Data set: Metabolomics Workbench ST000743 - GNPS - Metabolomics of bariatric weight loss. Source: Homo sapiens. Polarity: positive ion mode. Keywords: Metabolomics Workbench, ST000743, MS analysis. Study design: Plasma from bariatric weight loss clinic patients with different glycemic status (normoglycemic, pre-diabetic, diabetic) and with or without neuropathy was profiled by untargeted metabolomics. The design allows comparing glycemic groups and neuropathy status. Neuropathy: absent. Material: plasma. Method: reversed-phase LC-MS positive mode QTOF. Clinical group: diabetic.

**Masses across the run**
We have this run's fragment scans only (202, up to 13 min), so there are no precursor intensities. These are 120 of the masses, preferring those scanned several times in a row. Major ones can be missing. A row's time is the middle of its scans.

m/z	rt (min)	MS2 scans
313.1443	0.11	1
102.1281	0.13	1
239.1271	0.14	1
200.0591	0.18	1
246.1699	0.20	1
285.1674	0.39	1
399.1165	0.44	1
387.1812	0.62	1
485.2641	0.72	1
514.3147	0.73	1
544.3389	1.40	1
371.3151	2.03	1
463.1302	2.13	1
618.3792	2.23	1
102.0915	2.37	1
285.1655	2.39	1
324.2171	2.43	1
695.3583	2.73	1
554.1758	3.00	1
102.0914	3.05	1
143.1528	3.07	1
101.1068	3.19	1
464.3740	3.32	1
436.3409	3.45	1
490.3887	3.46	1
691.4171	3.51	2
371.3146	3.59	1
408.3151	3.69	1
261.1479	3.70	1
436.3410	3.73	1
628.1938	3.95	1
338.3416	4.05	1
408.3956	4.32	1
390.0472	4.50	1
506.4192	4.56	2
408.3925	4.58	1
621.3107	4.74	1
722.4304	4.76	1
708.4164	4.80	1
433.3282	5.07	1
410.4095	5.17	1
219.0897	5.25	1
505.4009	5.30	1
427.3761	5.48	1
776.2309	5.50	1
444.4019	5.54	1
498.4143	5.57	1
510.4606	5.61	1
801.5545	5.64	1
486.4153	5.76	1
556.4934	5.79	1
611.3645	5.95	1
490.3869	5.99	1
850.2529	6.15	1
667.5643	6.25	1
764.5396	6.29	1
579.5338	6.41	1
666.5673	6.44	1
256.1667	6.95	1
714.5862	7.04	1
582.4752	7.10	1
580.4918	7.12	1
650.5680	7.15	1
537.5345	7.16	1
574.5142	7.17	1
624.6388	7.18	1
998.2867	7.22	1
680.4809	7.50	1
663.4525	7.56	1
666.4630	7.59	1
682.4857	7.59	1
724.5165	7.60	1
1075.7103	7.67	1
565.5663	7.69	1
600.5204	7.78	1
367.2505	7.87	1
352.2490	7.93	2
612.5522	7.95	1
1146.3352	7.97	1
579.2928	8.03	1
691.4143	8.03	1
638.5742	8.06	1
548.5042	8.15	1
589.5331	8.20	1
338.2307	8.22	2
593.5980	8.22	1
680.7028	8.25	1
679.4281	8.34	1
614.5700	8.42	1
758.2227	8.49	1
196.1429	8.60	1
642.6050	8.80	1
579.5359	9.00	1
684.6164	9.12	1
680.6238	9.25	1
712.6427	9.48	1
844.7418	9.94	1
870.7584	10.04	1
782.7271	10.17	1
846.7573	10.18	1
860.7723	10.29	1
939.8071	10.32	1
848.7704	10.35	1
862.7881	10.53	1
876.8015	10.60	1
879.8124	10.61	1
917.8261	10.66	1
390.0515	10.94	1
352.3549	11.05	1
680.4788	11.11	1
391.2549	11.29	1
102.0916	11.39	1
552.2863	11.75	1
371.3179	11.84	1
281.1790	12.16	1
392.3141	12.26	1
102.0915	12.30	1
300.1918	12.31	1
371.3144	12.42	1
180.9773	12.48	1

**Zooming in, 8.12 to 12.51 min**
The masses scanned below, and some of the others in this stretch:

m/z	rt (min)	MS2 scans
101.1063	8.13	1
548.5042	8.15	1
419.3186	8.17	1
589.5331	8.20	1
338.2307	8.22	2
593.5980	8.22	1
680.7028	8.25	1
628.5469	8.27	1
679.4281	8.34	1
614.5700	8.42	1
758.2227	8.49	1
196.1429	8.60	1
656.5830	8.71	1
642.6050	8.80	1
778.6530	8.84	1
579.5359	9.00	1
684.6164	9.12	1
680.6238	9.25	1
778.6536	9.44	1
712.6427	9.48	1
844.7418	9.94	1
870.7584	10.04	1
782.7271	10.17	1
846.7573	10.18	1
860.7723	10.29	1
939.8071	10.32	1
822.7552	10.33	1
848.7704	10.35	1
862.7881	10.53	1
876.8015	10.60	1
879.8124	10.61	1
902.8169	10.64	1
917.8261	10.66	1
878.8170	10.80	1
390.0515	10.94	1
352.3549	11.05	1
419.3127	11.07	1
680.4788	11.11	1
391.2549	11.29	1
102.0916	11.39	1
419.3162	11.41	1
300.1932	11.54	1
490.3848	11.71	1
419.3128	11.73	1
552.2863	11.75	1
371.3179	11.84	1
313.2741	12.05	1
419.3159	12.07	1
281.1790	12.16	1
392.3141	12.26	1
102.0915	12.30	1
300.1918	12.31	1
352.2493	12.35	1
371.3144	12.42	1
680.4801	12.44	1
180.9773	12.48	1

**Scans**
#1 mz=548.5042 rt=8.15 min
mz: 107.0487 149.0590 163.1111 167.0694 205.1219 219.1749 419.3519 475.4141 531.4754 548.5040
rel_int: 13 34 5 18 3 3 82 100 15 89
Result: Likely Irganox 1076, CCCCCCCCCCCCCCCCCCOC(=O)CCc1cc(C(C)(C)C)c(O)c(C(C)(C)C)c1 or a close isomer (C35H62O3, [M+NH4]+). Confidence 0.77.
Annotated peaks: 548.5040 C35H66NO3+ (precursor); 531.4754 C35H63O3+ loss of NH3; 475.4141 C31H55O3+ loss of C4H11N; 419.3519 C27H47O3+; 167.0694 C9H11O3+; 163.1111 C11H15O+; 149.0590 C9H9O2+; 107.0487 C7H7O+

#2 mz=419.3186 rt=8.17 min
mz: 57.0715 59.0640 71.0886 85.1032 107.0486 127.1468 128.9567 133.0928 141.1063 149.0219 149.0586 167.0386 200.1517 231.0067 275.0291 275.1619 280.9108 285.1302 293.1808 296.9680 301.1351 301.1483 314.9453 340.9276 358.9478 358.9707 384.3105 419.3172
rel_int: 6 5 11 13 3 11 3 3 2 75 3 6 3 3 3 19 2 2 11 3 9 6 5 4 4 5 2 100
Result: Tentative composition C26H43O4+. This spectrum alone may not be enough to confirm it. Confidence 0.66.
Structure candidates for C26H42O4 [M+H]+, most likely first: Diisononyl phthalate, CC(C)CCCCCCOC(=O)c1ccccc1C(=O)OCCCCCCC(C)C 0.25; Bis(3,5,5-trimethylhexyl) phthalate, CC(CCOC(=O)c1ccccc1C(=O)OCCC(C)CC(C)(C)C)CC(C)(C)C 0.05; Dinonyl phthalate, CCCCCCCCCOC(=O)c1ccccc1C(=O)OCCCCCCCCC 0.03; not listed 0.67
Annotated peaks: 419.3172 C26H43O4+ (precursor); 275.1619 C17H23O3+; 149.0586 C9H9O2+; 149.0219 C8H5O3+; 127.1468 C9H19+; 57.0715 C4H9+

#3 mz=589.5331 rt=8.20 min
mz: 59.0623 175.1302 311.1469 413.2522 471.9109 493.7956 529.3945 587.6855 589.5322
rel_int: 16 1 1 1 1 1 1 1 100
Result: The ion is C37H69N2O3+. This ion alone may not settle the call.

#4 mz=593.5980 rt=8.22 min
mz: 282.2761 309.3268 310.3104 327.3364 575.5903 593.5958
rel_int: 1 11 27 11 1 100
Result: Likely CCCCCCCCCCCCCCCCCC(=O)NCCNC(=O)CCCCCCCCCCCCCCCCC or a close isomer (C38H76N2O2, [M+H]+). Confidence 0.75. Class: Fatty Acyls.
Annotated peaks: 593.5958 C38H77N2O2+ (precursor); 327.3364 C20H43N2O+; 310.3104 C20H40NO+; 309.3268 C20H41N2+

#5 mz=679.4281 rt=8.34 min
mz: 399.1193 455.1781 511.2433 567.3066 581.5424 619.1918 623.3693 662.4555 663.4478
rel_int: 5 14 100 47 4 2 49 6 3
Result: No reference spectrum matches. Tentative formulas, best first: C34H63O13+ 0.29. Precursor loses C4H8 to 623.3693.

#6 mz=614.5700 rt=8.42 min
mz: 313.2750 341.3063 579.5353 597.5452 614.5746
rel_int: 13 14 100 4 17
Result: Ion C37H76NO5+, likely [M+NH4]+ of C37H72O5; structure open. Confidence 0.90.
Annotated peaks: 614.5746 C37H76NO5+ (precursor); 579.5353 C37H71O4+ loss of H2O + NH3; 341.3063 C21H41O3+; 313.2750 C19H37O3+

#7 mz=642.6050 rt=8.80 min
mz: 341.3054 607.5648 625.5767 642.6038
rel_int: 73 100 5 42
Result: Tentative composition C39H80NO5+.
Annotated peaks: 642.6038 C39H80NO5+ (precursor); 625.5767 C39H77O5+ loss of NH3; 607.5648 C39H75O4+ loss of H2O + NH3; 341.3054 C21H41O3+

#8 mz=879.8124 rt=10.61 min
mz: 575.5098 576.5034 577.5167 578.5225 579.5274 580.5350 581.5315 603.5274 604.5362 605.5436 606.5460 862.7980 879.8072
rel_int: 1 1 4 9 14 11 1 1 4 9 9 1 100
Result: Tentative composition C54H107N2O6+. This ion alone may not settle the call. Confidence 0.89.
Annotated peaks: 879.8072 C54H107N2O6+ (precursor); 606.5460 C38H72NO4+; 603.5274 C34H71N2O6+; 580.5350 C36H70NO4+

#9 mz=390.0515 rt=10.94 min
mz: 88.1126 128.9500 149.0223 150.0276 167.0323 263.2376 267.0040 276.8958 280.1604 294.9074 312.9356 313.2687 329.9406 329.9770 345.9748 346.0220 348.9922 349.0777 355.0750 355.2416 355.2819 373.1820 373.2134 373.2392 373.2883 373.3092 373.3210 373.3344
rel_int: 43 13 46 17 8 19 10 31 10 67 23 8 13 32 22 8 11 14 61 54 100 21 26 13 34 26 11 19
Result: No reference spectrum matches. Formula: undetermined. Small ions: 88.1126 C5H14N+.

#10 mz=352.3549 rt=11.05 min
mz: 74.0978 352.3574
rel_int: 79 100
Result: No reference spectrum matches. Tentative formulas, best first: C23H46NO+ 0.43. Small ions: 74.0978 C4H12N+.

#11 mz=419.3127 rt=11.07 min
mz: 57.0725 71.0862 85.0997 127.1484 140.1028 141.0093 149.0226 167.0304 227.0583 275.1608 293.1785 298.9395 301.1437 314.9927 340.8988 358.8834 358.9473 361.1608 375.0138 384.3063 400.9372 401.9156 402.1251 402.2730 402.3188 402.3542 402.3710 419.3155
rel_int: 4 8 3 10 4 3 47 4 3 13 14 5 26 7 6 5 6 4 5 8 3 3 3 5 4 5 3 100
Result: Tentative composition C26H43O4+. This spectrum alone may not be enough to confirm it.

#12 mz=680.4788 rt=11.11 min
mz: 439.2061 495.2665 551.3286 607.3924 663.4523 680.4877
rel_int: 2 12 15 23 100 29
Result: Likely Tris(2,4-di-tert-butylphenyl)phosphate, CC(C)(C)c1ccc(OP(=O)(Oc2ccc(C(C)(C)C)cc2C(C)(C)C)Oc2ccc(C(C)(C)C)cc2C(C)(C)C)c(C(C)(C)C)c1 or a close isomer (C42H63O4P, [M+NH4]+). Confidence 0.78.
Structure candidates for C42H63O4P [M+NH4]+, most likely first: Tris(2,4-di-tert-butylphenyl)phosphate, CC(C)(C)c1ccc(OP(=O)(Oc2ccc(C(C)(C)C)cc2C(C)(C)C)Oc2ccc(C(C)(C)C)cc2C(C)(C)C)c(C(C)(C)C)c1 0.36; tris(3,5-ditert-butylphenyl) phosphate, CC(C)(C)c1cc(OP(=O)(Oc2cc(C(C)(C)C)cc(C(C)(C)C)c2)Oc2cc(C(C)(C)C)cc(C(C)(C)C)c2)cc(C(C)(C)C)c1 0.04; not listed 0.60
Annotated peaks: 680.4877 C42H67NO4P+ (precursor); 663.4523 C42H64O4P+ loss of NH3; 607.3924 C38H56O4P+ loss of C4H11N; 551.3286 C34H48O4P+; 495.2665 C30H40O4P+

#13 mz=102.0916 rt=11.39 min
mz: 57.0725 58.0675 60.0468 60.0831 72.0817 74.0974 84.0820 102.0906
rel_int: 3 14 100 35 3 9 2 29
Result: Tentative composition C5H12NO+.

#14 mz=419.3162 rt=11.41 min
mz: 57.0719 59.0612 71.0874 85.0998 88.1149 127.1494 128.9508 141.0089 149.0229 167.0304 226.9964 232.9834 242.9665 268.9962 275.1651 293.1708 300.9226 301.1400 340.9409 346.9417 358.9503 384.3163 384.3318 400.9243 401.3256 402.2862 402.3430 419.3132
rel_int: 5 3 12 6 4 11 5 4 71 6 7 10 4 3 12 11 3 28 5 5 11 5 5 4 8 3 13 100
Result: [M+H]+ of C26H42O4; a weak lead is Diisononyl phthalate, CC(C)CCCCCCOC(=O)c1ccccc1C(=O)OCCCCCCC(C)C or something close to it. Confidence 0.70. Class: Benzene and substituted derivatives. A better scan would help confirm this.
Annotated peaks: 419.3132 C26H43O4+ (precursor); 275.1651 C17H23O3+; 149.0229 C8H5O3+; 127.1494 C9H19+; 85.0998 C6H13+

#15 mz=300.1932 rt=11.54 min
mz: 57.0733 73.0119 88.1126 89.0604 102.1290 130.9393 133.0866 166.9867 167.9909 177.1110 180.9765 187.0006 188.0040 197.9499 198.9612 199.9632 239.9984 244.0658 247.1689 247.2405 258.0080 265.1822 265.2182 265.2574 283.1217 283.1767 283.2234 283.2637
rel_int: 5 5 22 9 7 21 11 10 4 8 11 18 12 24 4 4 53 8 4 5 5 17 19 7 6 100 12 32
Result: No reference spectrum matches. Formula: undetermined. Small ions: 102.1290 C6H16N+, 89.0604 C4H9O2+, 88.1126 C5H14N+.

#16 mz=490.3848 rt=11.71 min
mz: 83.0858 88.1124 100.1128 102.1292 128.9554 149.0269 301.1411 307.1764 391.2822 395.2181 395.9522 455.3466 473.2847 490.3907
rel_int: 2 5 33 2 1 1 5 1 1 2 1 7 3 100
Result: Ion C30H52NO4+, likely [M+H]+ of C30H51NO4; structure open. Confidence 0.83.
Annotated peaks: 490.3907 C30H52NO4+ (precursor); 455.3466 C30H47O3+ loss of H2O + NH3; 102.1292 C6H16N+; 100.1128 C6H14N+; 88.1124 C5H14N+; 83.0858 C6H11+

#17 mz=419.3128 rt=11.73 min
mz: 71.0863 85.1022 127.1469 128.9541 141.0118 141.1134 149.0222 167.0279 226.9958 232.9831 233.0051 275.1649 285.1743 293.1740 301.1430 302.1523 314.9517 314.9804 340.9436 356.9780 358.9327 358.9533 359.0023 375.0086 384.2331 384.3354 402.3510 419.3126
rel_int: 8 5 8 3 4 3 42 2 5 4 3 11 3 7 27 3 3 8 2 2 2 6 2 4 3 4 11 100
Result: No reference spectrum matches. Formula: undetermined. Small ions: 127.1469 C9H19+, 85.1022 C6H13+, 71.0863 C5H11+.

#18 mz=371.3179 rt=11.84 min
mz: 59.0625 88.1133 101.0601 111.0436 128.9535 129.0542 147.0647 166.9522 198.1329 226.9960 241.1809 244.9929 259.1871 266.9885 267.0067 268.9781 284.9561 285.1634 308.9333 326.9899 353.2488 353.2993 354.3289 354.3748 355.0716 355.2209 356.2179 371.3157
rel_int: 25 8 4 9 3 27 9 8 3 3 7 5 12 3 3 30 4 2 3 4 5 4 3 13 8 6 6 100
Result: Tentative composition C22H43O4+. This spectrum alone may not be enough to confirm it.

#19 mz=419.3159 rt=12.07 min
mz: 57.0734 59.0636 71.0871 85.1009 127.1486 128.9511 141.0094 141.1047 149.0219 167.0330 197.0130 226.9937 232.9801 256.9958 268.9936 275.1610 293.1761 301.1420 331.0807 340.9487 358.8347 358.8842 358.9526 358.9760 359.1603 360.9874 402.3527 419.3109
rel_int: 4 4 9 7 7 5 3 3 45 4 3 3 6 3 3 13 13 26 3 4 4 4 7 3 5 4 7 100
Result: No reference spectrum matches. Formula: undetermined. Small ions: 127.1486 C9H19+, 85.1009 C6H13+, 71.0871 C5H11+.

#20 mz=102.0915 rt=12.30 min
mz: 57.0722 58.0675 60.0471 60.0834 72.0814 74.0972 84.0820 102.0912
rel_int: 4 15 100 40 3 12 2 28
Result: Tentative composition C5H12NO+.

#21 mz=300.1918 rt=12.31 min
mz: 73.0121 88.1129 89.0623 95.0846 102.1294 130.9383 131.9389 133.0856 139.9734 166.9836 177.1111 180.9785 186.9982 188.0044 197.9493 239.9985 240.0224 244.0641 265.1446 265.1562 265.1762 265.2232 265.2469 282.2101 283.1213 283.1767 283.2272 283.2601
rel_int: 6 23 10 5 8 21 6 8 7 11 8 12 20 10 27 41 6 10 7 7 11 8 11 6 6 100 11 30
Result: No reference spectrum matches. Formula: undetermined. Small ions: 102.1294 C6H16N+, 88.1129 C5H14N+.

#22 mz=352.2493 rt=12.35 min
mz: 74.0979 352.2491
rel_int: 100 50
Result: The ion is C20H34NO4+. A better scan would help confirm this. Confidence 0.93.
Annotated peaks: 352.2491 C20H34NO4+ (precursor); 74.0979 C4H12N+

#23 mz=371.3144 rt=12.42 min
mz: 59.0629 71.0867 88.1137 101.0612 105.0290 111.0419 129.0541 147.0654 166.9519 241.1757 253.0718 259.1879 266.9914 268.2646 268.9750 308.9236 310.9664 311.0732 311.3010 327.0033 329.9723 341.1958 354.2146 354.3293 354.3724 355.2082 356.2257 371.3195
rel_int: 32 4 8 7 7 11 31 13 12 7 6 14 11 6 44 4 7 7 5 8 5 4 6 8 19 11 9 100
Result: Tentative composition C22H43O4+. A better scan would help confirm this.

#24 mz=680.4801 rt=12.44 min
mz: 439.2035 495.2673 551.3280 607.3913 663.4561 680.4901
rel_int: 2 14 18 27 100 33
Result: Likely Tris(2,4-di-tert-butylphenyl)phosphate, CC(C)(C)c1ccc(OP(=O)(Oc2ccc(C(C)(C)C)cc2C(C)(C)C)Oc2ccc(C(C)(C)C)cc2C(C)(C)C)c(C(C)(C)C)c1 or a close isomer (C42H63O4P, [M+NH4]+). Confidence 0.78.
Structure candidates for C42H63O4P [M+NH4]+, most likely first: Tris(2,4-di-tert-butylphenyl)phosphate, CC(C)(C)c1ccc(OP(=O)(Oc2ccc(C(C)(C)C)cc2C(C)(C)C)Oc2ccc(C(C)(C)C)cc2C(C)(C)C)c(C(C)(C)C)c1 0.36; tris(3,5-ditert-butylphenyl) phosphate, CC(C)(C)c1cc(OP(=O)(Oc2cc(C(C)(C)C)cc(C(C)(C)C)c2)Oc2cc(C(C)(C)C)cc(C(C)(C)C)c2)cc(C(C)(C)C)c1 0.04; not listed 0.60
Annotated peaks: 663.4561 C42H64O4P+ loss of NH3; 607.3913 C38H56O4P+ loss of C4H11N; 551.3280 C34H48O4P+; 495.2673 C30H40O4P+

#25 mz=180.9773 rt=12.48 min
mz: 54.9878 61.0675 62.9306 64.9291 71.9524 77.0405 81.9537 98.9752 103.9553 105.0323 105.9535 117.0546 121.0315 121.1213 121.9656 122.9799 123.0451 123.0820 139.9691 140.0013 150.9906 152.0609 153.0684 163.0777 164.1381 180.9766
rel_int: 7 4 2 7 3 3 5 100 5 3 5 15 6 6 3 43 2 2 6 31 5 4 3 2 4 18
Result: Likely inorganic or metal-containing ion. Confidence 0.80.

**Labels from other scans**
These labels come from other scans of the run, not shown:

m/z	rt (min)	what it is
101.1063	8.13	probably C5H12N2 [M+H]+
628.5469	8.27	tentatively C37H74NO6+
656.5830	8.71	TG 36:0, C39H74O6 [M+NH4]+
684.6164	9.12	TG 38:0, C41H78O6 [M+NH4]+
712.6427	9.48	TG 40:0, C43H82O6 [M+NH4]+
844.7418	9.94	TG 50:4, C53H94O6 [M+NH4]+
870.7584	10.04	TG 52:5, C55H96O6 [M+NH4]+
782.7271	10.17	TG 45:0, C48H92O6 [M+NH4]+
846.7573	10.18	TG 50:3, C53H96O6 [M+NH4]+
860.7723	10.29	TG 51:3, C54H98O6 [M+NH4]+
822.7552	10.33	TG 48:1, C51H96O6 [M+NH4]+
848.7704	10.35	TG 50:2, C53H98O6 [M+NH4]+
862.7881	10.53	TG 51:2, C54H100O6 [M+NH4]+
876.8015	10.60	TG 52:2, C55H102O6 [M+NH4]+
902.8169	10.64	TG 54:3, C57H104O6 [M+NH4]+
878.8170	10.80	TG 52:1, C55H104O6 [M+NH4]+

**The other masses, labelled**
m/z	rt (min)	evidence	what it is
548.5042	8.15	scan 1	likely Irganox 1076 or an isomer, C35H62O3 [M+NH4]+, usually a lab contaminant
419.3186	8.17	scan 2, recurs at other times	tentatively C26H43O4+ (perhaps background, or a peak's tail)
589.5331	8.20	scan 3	probably C37H69N2O3+
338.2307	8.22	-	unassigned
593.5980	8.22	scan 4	likely CCCCCCCCCCCCCCCCCC(=O)NCCNC(=O)CCCCCCCCCCCCCCCCC or an isomer, C38H76N2O2 [M+H]+, usually a lab contaminant
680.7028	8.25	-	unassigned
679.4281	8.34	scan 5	unassigned
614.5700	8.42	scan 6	probably C37H72O5 [M+NH4]+
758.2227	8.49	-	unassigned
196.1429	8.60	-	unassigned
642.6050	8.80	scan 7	tentatively C39H80NO5+
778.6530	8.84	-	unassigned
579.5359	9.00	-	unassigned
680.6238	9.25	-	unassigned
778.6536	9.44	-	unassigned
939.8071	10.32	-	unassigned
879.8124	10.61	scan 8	tentatively C54H107N2O6+
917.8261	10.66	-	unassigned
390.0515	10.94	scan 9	unassigned
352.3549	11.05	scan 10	unassigned
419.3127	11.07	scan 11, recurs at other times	tentatively C26H43O4+ (perhaps background, or a peak's tail)
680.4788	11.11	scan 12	likely Tris(2,4-di-tert-butylphenyl)phosphate or an isomer, C42H63O4P [M+NH4]+, usually a lab contaminant
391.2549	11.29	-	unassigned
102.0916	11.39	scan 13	tentatively C5H12NO+
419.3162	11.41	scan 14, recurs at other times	tentatively Diisononyl phthalate or an isomer, C26H42O4 [M+H]+, usually a lab contaminant (perhaps background, or a peak's tail)
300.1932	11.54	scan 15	unassigned
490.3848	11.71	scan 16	probably C30H51NO4 [M+H]+
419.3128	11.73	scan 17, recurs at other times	unassigned (perhaps background, or a peak's tail)
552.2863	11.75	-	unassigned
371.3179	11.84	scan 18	tentatively C22H43O4+
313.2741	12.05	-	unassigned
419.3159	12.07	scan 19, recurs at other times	unassigned (perhaps background, or a peak's tail)
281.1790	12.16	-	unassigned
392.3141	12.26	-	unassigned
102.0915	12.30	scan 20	tentatively C5H12NO+
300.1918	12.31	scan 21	unassigned
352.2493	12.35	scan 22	probably C20H34NO4+
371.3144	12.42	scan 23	tentatively C22H43O4+
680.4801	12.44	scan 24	likely Tris(2,4-di-tert-butylphenyl)phosphate or an isomer, C42H63O4P [M+NH4]+, usually a lab contaminant
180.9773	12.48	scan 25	probably an inorganic or metal-containing ion